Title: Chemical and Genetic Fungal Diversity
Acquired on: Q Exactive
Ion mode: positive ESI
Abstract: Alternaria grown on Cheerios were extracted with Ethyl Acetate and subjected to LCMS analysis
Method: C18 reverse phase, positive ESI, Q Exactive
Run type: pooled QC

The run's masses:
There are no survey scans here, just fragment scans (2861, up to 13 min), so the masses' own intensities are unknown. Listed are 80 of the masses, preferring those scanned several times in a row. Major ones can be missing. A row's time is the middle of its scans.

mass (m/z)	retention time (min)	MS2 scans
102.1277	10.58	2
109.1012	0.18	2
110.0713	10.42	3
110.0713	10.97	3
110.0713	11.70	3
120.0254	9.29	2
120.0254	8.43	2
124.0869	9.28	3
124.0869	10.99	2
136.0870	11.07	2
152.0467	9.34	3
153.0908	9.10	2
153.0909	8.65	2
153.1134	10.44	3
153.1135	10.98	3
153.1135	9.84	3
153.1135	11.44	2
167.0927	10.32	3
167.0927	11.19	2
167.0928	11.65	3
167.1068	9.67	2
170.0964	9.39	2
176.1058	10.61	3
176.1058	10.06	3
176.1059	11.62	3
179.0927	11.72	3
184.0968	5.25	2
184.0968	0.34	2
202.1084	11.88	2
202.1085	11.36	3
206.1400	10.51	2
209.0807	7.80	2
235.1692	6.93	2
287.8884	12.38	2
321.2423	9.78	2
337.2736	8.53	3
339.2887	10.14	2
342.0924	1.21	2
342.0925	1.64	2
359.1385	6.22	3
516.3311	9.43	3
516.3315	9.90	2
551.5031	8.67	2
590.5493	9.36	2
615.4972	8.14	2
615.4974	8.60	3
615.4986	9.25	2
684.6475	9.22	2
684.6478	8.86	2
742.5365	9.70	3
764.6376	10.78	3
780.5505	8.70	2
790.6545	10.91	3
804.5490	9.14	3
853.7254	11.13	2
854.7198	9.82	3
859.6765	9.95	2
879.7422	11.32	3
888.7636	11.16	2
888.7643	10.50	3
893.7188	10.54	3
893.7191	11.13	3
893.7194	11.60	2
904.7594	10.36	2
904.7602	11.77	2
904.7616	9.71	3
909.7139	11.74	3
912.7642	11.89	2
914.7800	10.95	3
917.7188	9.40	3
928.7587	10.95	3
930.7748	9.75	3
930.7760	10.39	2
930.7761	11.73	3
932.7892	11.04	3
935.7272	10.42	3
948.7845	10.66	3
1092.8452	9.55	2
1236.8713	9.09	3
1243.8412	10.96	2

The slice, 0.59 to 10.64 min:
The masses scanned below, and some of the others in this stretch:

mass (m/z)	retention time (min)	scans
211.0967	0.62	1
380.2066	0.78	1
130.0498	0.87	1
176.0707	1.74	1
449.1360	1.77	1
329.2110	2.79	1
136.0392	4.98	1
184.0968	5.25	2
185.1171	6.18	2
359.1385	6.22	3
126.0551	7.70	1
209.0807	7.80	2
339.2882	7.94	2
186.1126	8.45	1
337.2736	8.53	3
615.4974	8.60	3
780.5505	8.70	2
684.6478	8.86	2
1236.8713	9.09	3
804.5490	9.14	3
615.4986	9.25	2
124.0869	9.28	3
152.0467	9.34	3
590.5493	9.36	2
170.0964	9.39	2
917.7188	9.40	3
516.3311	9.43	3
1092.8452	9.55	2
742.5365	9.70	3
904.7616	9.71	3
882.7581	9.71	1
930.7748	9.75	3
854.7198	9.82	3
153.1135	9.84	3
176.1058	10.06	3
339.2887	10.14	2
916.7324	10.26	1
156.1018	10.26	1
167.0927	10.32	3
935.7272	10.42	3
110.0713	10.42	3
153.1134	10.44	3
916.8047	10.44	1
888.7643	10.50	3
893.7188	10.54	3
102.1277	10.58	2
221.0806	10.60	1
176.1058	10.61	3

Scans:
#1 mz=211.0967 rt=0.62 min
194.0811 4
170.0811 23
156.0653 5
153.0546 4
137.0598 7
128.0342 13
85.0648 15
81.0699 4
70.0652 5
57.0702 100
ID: Tentative composition C11H15O4+.
Annotated peaks:
  137.0598: C8H9O2+
  85.0648: C5H9O+
  81.0699: C6H9+
  57.0702: C4H9+

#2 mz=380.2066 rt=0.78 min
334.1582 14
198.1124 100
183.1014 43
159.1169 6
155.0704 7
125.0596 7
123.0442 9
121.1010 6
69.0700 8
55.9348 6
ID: Tentative composition C20H30NO6+.
Annotated peaks:
  198.1124: C10H16NO3+
  183.1014: C10H15O3+
  159.1169: C12H15+
  155.0704: C8H11O3+
  125.0596: C7H9O2+
  123.0442: C7H7O2+
  121.1010: C9H13+
  69.0700: C5H9+

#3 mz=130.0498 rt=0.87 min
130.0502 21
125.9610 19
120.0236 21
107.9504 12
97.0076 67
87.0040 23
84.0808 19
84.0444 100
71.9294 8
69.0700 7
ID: Ion formula C5H8NO3+; adduct and structure open.

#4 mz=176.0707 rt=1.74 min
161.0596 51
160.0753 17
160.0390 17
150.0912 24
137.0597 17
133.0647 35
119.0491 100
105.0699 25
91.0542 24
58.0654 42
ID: Tentative composition C10H10NO2+.
Annotated peaks:
  160.0390: C9H6NO2+
  137.0597: C8H9O2+
  133.0647: C9H9O+
  119.0491: C8H7O+
  105.0699: C8H9+
  91.0542: C7H7+

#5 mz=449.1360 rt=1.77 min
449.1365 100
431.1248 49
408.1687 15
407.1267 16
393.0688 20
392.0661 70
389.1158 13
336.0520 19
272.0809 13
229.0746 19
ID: Losses from the precursor: H2O to 431.1248, C2H2O to 407.1267, C2H4O2 to 389.1158. No formula scored well. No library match.

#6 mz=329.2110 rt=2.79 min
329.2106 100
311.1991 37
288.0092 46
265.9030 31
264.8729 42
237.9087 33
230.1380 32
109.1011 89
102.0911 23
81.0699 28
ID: Ion formula C21H29O3+; adduct and structure open.

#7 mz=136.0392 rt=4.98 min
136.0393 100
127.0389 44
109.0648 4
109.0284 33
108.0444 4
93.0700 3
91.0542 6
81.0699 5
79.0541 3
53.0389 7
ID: Ion formula C7H6NO2+; adduct and structure open.

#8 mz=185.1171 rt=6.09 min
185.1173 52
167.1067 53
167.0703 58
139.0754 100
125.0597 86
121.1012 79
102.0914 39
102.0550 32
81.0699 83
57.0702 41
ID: Likely formula C10H16O3 ([M+H]+, ion C10H17O3+).
Annotated peaks:
  185.1173: C10H17O3+ (precursor)
  167.1067: C10H15O2+
  139.0754: C8H11O2+
  125.0597: C7H9O2+
  121.1012: C9H13+
  81.0699: C6H9+
  57.0702: C4H9+

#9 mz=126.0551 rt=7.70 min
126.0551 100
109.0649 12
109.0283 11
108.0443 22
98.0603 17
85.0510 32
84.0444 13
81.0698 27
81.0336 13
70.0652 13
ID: Likely formula C6H7NO2 ([M+H]+, ion C6H8NO2+).
Annotated peaks:
  126.0551: C6H8NO2+ (precursor)
  109.0283: C6H5O2+
  108.0443: C6H6NO+
  98.0603: C5H8NO+
  84.0444: C4H6NO+
  81.0336: C5H5O+
  70.0652: C4H8N+
Candidates for C6H7NO2 [M+H]+, with the chance of each:
  N-Ethylmaleimide, CCN1C(=O)C=CC1=O: 8%
  4-Aminocatechol, Nc1ccc(O)c(O)c1: 8%
  something else: 84%

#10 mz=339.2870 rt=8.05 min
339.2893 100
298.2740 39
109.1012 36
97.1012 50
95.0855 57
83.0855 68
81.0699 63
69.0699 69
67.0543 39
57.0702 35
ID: Small ions: 109.1012 C8H13+, 97.1012 C7H13+, 95.0855 C7H11+, 83.0855 C6H11+, 81.0699 C6H9+, 69.0699 C5H9+, 67.0543 C5H7+, 57.0702 C4H9+. No formula scored well. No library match.

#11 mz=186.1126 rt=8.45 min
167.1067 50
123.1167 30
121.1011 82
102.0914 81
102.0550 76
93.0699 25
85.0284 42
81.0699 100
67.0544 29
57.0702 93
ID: Likely formula C9H15NO3 ([M+H]+, ion C9H16NO3+).
Annotated peaks:
  102.0914: C5H12NO+
  102.0550: C4H8NO2+
  93.0699: C7H9+
  85.0284: C4H5O2+
  81.0699: C6H9+
  67.0544: C5H7+
  57.0702: C4H9+
Candidates for C9H15NO3 [M+H]+, with the chance of each:
  CC(=O)CC(=O)NC(=O)CC(C)C (in silico): 7%
  2-methyl-N-(3-oxobutanoyl)butanamide, CCC(C)C(=O)NC(=O)CC(C)=O: 6%
  N-(3-oxobutanoyl)pentanamide, CCCCC(=O)NC(=O)CC(C)=O: 4%
  something else: 83%

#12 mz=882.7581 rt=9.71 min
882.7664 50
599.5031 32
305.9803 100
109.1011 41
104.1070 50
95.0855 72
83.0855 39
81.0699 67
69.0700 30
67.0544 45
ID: Small ions: 109.1011 C8H13+, 104.1070 C5H14NO+, 95.0855 C7H11+, 83.0855 C6H11+, 81.0699 C6H9+, 69.0700 C5H9+, 67.0544 C5H7+. No formula scored well. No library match.

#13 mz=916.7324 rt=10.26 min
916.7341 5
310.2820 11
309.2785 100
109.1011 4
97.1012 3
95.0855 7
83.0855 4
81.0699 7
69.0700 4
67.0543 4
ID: Small ions: 95.0855 C7H11+, 81.0699 C6H9+. No formula scored well. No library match.

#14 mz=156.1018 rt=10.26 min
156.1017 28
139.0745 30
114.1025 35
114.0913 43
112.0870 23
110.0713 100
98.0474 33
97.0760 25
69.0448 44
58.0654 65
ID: Likely formula C8H13NO2 ([M+H]+, ion C8H14NO2+).

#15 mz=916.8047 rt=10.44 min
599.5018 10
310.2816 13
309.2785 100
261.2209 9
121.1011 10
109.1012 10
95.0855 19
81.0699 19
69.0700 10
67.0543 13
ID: Small ions: 121.1011 C9H13+, 109.1012 C8H13+, 95.0855 C7H11+, 81.0699 C6H9+, 69.0700 C5H9+, 67.0543 C5H7+. No formula scored well. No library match.

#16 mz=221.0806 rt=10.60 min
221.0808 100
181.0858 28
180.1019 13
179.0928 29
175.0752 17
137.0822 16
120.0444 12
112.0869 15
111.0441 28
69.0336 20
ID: The ion at 111.0441 would be the monomer if this is a proton-bound dimer. Losses from the precursor: CH2O2 to 175.0752. Small ions: 112.0869 C5H10N3+, 111.0441 C6H7O2+, 69.0336 C4H5O+. No formula scored well. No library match.

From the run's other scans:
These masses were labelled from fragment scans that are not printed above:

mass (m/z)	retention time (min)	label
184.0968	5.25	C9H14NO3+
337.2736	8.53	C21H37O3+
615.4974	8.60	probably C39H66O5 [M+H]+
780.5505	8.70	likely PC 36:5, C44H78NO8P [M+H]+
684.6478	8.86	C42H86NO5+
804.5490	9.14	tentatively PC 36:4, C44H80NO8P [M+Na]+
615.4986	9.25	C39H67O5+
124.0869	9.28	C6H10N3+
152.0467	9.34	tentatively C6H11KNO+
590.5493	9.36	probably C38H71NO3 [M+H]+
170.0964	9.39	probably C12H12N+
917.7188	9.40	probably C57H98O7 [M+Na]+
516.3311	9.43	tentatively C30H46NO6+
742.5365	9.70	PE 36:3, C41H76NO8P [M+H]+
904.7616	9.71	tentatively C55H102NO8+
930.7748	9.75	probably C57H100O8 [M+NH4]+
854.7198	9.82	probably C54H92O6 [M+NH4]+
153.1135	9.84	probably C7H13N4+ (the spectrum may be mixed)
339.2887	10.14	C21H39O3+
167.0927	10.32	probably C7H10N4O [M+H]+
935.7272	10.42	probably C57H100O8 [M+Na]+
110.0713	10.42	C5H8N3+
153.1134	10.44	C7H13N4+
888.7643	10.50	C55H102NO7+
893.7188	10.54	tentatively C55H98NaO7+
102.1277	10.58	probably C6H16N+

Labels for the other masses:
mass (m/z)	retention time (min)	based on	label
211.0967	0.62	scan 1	tentatively C11H15O4+
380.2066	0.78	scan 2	tentatively C20H30NO6+
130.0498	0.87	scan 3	probably C5H8NO3+
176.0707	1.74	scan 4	tentatively C10H10NO2+
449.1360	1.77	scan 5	no label
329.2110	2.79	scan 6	probably C21H29O3+
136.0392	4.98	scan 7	probably C7H6NO2+
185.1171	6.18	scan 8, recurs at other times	probably C10H16O3 [M+H]+ (perhaps background, or a peak's tail)
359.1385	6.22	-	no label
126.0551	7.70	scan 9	probably C6H7NO2 [M+H]+
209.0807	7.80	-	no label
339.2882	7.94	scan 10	no label
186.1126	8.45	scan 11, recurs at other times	probably C9H15NO3 [M+H]+ (perhaps background, or a peak's tail)
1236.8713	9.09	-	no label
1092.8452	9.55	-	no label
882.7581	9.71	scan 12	no label
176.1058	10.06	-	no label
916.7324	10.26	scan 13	no label
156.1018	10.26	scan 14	probably C8H13NO2 [M+H]+
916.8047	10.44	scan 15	no label
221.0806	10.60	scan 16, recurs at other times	no label (perhaps background, or a peak's tail)
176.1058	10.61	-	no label